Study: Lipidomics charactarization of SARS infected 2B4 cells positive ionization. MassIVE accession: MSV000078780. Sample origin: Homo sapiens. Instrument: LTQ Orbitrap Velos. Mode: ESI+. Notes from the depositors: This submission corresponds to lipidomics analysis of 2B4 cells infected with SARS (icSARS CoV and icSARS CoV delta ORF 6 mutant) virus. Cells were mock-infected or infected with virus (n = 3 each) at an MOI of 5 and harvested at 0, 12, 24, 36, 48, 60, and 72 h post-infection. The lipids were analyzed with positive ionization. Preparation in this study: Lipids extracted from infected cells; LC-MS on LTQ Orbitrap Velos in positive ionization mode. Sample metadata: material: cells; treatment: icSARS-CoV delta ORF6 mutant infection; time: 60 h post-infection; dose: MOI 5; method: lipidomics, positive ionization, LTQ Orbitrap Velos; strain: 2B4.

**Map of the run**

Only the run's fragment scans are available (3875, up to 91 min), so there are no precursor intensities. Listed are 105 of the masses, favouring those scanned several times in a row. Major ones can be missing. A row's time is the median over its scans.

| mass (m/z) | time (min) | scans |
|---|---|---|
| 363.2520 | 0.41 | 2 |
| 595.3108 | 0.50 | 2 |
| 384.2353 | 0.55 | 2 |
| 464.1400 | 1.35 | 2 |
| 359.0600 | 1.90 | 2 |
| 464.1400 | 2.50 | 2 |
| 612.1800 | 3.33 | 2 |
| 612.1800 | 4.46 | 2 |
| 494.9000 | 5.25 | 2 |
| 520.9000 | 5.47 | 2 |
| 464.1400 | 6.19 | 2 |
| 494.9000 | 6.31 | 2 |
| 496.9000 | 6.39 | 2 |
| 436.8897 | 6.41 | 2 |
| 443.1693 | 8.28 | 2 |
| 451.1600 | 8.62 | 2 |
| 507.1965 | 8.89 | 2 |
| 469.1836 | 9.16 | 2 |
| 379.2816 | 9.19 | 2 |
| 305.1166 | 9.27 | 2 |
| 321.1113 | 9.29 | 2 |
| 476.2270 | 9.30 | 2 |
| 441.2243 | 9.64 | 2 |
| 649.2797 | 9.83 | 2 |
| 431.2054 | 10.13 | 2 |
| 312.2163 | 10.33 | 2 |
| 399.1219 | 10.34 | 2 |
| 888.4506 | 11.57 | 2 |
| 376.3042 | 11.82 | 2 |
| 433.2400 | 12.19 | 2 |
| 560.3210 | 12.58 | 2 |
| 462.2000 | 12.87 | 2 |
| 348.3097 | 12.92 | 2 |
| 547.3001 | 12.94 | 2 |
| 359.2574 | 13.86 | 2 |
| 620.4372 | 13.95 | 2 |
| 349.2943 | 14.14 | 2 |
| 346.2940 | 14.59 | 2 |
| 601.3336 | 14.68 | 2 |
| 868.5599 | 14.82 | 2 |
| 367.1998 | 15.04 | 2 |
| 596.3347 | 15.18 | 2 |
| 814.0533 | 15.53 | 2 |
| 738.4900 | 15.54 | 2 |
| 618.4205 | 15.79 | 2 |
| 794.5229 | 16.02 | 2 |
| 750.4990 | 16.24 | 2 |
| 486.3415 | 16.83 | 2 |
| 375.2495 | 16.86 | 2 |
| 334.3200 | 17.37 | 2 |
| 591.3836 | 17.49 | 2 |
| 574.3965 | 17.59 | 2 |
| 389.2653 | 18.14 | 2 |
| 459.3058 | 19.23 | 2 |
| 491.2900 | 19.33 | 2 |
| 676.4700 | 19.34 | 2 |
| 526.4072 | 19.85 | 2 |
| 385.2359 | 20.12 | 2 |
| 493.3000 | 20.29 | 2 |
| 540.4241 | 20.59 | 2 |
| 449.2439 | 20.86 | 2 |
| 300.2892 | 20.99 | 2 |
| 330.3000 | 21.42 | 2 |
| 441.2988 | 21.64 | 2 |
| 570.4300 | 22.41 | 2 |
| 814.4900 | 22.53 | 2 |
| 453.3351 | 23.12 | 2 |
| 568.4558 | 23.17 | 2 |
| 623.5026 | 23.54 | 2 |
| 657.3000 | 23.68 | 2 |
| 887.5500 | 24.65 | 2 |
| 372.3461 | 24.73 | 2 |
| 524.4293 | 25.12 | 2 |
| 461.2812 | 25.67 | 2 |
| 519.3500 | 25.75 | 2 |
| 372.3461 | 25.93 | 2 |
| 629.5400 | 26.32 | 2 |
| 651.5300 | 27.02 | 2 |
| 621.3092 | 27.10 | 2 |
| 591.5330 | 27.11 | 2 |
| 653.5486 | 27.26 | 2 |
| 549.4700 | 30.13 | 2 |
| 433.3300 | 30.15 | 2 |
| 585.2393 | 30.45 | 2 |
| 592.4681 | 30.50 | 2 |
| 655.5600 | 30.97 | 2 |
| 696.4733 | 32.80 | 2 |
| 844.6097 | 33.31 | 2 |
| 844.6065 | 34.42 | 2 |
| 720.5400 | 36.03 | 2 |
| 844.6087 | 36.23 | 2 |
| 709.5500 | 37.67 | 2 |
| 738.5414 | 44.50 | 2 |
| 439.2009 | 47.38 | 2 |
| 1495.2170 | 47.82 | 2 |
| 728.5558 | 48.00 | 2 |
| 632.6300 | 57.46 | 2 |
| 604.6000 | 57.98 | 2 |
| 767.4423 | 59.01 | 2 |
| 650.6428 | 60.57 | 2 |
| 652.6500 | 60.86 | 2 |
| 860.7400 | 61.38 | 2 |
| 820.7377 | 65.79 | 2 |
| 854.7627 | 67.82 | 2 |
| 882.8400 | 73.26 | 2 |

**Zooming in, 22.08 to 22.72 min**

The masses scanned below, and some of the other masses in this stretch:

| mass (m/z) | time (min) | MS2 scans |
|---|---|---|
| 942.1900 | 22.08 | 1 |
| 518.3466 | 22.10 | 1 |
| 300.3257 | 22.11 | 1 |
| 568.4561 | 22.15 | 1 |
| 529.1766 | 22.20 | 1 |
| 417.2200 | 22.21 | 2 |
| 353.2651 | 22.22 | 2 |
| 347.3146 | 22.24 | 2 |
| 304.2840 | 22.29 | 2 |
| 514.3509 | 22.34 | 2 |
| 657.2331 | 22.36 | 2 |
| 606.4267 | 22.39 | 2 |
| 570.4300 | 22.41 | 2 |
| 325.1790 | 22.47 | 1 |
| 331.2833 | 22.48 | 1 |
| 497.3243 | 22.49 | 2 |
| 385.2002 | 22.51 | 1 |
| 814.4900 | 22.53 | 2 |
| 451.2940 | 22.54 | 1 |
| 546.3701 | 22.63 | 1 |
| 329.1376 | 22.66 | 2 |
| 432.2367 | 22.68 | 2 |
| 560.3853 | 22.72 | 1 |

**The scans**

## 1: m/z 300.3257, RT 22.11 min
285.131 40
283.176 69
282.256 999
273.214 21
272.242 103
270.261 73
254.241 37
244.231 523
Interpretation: Ion formula C19H42NO+; adduct and structure open. This scan alone may not settle the call. Some main peaks are unassigned, so the spectrum may be mixed.

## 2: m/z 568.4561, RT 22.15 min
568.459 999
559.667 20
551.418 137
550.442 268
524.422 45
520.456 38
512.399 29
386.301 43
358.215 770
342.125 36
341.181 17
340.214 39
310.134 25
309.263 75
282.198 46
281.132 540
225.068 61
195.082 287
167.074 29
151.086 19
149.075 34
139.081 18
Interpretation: Tentative composition C33H62NO6+. This scan alone may not settle the call.

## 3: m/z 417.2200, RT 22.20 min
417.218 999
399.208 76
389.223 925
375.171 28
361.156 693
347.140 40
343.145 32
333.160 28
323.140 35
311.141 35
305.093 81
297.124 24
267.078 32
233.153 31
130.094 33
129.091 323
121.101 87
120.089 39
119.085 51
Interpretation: Small ions: 121.101 C9H13+, 119.085 C9H11+. Tentative formulas, best first: C23H33N2O3S+ 0.47.

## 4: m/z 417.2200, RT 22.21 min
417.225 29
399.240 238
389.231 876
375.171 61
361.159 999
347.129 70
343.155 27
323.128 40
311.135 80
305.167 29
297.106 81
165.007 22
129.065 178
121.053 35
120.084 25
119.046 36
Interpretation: Mass differences fit C4H8 to 361.159. Small ions: 129.065 C5H9N2O2+.

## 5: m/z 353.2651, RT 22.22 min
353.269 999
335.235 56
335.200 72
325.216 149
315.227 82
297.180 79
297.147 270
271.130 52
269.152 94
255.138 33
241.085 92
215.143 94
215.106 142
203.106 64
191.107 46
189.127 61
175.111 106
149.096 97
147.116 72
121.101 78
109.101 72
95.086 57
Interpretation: Small ions: 149.096 C10H13O+, 147.116 C11H15+, 121.101 C9H13+, 109.101 C8H13+, 95.086 C7H11+.

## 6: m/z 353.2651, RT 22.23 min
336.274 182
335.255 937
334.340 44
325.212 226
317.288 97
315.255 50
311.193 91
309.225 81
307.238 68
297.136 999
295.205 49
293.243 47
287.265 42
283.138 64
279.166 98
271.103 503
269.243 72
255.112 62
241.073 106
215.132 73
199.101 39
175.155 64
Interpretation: Tentative composition C19H38NaO4+. This ion alone may not settle the call. Some main peaks are unassigned, so the spectrum may be mixed.

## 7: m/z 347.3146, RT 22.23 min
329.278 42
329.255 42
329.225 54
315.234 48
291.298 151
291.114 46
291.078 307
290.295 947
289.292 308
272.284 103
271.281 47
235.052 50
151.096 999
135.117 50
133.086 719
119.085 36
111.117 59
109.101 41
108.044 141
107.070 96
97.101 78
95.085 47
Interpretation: Tentative composition C20H43O4+. This scan alone may not settle the call.

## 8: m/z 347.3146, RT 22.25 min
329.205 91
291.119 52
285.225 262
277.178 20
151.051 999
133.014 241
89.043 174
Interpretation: Tentative composition C20H43O4+. This scan alone may not settle the call. Some main peaks are unassigned, so the spectrum may be mixed.

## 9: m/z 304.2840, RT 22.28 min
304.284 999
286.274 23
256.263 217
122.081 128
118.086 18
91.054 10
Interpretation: Tentatively N,N-bis(2-hydroxyethyl)tridecan-1-amine oxide, CCCCCCCCCCCCC[N+]([O-])(CCO)CCO or a related isomer (C17H37NO3, [M+H]+). (p = 0.52). Class: Organonitrogen compounds.
Assigned peaks: m/z 304.284 C17H38NO3+ (precursor); m/z 286.274 C17H36NO2+ loss of H2O; m/z 256.263 C16H34NO+ loss of CH4O2; m/z 122.081 C4H12NO3+; m/z 118.086 C5H12NO2+; m/z 91.054 C7H7+
Ranked candidates for C17H37NO3 [M+H]+: N,N-bis(2-hydroxyethyl)tridecan-1-amine oxide, CCCCCCCCCCCCC[N+]([O-])(CCO)CCO 0.39; something else 0.61

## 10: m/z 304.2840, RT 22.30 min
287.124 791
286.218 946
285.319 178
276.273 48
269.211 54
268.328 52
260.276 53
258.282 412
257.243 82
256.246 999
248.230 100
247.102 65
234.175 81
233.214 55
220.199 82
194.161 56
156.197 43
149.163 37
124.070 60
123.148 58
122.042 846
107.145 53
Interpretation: Ion formula C17H38NO3+; adduct and structure open. This scan alone may not settle the call. Some main peaks are unassigned, so the spectrum may be mixed.

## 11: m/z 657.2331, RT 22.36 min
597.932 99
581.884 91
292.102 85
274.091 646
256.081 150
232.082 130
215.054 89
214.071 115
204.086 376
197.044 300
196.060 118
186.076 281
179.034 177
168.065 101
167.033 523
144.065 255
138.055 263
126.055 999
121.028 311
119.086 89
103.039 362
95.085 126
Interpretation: Ion formula C25H41N2O18+; adduct and structure open. (p = 1.00). Class: Organooxygen compounds.
Assigned peaks: m/z 292.102 C11H18NO8+; m/z 274.091 C11H16NO7+; m/z 256.081 C11H14NO6+; m/z 232.082 C9H14NO6+; m/z 215.054 C9H11O6+; m/z 214.071 C9H12NO5+; m/z 204.086 C8H14NO5+; m/z 197.044 C9H9O5+; m/z 196.060 C9H10NO4+; m/z 186.076 C8H12NO4+; m/z 179.034 C9H7O4+; m/z 168.065 C8H10NO3+; m/z 167.033 C8H7O4+; m/z 144.065 C6H10NO3+; m/z 138.055 C7H8NO2+; m/z 126.055 C6H8NO2+; m/z 121.028 C7H5O2+; m/z 119.086 C9H11+; m/z 103.039 C4H7O3+; m/z 95.085 C7H11+

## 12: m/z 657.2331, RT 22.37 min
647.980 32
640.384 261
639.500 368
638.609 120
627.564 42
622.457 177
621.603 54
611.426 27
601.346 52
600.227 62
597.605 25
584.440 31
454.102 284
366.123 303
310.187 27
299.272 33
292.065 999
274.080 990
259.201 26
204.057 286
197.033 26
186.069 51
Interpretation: C25H41N2O18+; most likely C25H42N2O19 as [M+H-H2O]+. No structure assigned. (p = 0.93). Class: Organooxygen compounds. This scan alone may not settle the call.
Assigned peaks: m/z 454.102 C12H24NO17+; m/z 366.123 C10H24NO13+; m/z 292.065 C10H14NO9+; m/z 274.080 C10H14N2O7+•; m/z 204.057 C15H8O+•
Ranked candidates for C25H42N2O19 [M+H-H2O]+: Adgggg, CC(=O)NC1C(O)CC(OC2C(O)C(CO)OC(OC3C(O)C(CO)OC(O)C3NC(C)=O)C2O)(C(=O)O)OC1C(O)C(O)CO 0.26; CC(=O)NC1C(O)CC(OC2C(O)C(CO)OC(OC3C(O)C(O)OC(CO)C3O)C2NC(C)=O)(C(=O)O)OC1C(O)C(O)CO 0.06; CC(=O)NC1C(O)CC(OC2C(O)C(CO)OC(OC3C(CO)OC(O)C(O)C3O)C2NC(C)=O)(C(=O)O)OC1C(O)C(O)CO 0.05; 3-Sialyl-N-acetyllactosamine, CC(=O)NC1OC(CO)C(OC2OC(CO)C(O)C(OC3(C(=O)O)CC(O)C(NC(C)=O)C(C(O)C(O)CO)O3)C2O)C(O)C1O 0.04; beta-Galp-(1->3)-[beta-Neup5Ac-(2->6)]-GalpNAc, CC(=O)NC1C(O)CC(OCC2OC(O)C(NC(C)=O)C(OC3OC(CO)C(O)C(O)C3O)C2O)(C(=O)O)OC1C(O)C(O)CO 0.04; something else 0.55

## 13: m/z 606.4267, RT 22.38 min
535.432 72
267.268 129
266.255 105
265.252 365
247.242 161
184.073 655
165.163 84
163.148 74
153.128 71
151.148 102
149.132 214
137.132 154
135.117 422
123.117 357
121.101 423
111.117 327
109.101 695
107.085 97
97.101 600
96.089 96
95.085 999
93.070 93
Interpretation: Small ions: 165.163 C12H21+, 163.148 C12H19+, 153.128 C10H17O+, 151.148 C11H19+, 149.132 C11H17+, 137.132 C10H17+, 135.117 C10H15+, 123.117 C9H15+, 121.101 C9H13+, 111.117 C8H15+, 109.101 C8H13+, 107.085 C8H11+, 97.101 C7H13+, 95.085 C7H11+, 93.070 C7H9+. Tentative formulas, best first: C35H61NO5P+ 0.19.

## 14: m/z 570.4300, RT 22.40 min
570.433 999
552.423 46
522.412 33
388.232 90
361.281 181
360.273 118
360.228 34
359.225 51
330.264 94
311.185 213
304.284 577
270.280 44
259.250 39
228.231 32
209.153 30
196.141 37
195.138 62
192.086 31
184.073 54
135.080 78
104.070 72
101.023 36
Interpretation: Small ions: 104.070 C4H10NO2+, 101.023 C4H5O3+.

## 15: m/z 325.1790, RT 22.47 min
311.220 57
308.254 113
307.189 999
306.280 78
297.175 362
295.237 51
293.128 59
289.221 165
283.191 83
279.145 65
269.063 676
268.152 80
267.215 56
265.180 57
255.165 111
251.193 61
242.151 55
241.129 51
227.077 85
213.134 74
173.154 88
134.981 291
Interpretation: Tentative composition C21H25O3+. This scan alone may not settle the call. Some main peaks are unassigned, so the spectrum may be mixed.

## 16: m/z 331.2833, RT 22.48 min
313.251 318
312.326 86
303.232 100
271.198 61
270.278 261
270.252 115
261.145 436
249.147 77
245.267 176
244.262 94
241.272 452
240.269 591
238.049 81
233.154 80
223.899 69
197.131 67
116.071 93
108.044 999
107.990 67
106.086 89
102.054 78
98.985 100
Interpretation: Small ions: 116.071 C5H10NO2+, 106.086 C4H12NO2+.

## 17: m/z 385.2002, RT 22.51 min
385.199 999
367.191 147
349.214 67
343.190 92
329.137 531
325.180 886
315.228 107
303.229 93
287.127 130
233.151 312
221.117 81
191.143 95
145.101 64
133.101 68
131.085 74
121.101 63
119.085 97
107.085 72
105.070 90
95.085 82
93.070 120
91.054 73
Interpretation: Ion formula C23H29O5+; adduct and structure open. (p = 0.99).
Assigned peaks: m/z 385.199 C23H29O5+ (precursor); m/z 367.191 C23H27O4+ loss of H2O; m/z 343.190 C21H27O4+ loss of C2H2O; m/z 329.137 C19H21O5+ loss of C4H8; m/z 325.180 C21H25O3+ loss of C2H4O2; m/z 287.127 C17H19O4+ loss of C6H10O; m/z 221.117 C13H17O3+; m/z 191.143 C13H19O+; m/z 145.101 C11H13+; m/z 133.101 C10H13+; m/z 131.085 C10H11+; m/z 121.101 C9H13+; m/z 119.085 C9H11+; m/z 107.085 C8H11+; m/z 105.070 C8H9+; m/z 95.085 C7H11+; m/z 93.070 C7H9+; m/z 91.054 C7H7+

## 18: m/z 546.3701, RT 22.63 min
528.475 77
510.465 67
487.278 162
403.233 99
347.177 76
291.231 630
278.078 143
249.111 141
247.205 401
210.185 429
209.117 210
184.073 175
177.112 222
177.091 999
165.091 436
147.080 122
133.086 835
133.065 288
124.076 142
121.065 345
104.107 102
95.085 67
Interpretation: Small ions: 104.107 C5H14NO+, 95.085 C7H11+.

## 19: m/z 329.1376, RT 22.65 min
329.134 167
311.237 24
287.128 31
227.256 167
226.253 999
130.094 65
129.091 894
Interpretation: Tentative composition C19H21O5+. This scan alone may not settle the call.

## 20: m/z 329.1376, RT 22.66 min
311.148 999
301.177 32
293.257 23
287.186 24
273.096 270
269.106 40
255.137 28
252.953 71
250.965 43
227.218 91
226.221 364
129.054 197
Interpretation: Tentative composition C19H21O5+. This scan alone may not settle the call. Some main peaks are unassigned, so the spectrum may be mixed.

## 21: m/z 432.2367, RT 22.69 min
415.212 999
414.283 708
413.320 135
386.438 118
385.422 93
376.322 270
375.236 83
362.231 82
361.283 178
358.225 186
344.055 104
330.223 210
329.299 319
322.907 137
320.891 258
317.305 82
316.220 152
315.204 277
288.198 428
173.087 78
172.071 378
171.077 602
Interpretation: Tentative composition C24H34NO6+. Some main peaks are unassigned, so the spectrum may be mixed.

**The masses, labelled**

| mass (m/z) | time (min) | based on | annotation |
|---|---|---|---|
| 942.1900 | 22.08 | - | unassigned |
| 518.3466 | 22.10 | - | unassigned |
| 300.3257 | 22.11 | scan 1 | probably C19H42NO+ (the spectrum may be mixed) |
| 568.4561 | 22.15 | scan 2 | tentatively C33H62NO6+ |
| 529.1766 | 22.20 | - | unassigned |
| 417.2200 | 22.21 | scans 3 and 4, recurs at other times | unassigned (perhaps background, or a peak's tail) |
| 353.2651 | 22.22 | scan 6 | tentatively C19H38NaO4+ (the spectrum may be mixed) |
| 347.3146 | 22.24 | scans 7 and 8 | tentatively C20H43O4+ |
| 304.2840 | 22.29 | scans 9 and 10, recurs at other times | tentatively N,N-bis(2-hydroxyethyl)tridecan-1-amine oxide or an isomer, C17H37NO3 [M+H]+, usually a lab contaminant (perhaps background, or a peak's tail) |
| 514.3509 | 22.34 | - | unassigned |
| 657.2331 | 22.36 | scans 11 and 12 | probably C25H42N2O19 [M+H-H2O]+ |
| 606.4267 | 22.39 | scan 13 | unassigned |
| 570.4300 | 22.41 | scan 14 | unassigned |
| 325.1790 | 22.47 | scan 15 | tentatively C21H25O3+ (the spectrum may be mixed) |
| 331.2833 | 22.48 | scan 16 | unassigned |
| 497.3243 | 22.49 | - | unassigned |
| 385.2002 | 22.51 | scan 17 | C23H29O5+ |
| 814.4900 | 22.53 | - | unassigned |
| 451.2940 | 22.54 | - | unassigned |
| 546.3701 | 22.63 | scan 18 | unassigned |
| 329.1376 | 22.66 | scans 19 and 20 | tentatively C19H21O5+ |
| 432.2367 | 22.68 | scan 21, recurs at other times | tentatively C24H34NO6+ (the spectrum may be mixed) (perhaps background, or a peak's tail) |
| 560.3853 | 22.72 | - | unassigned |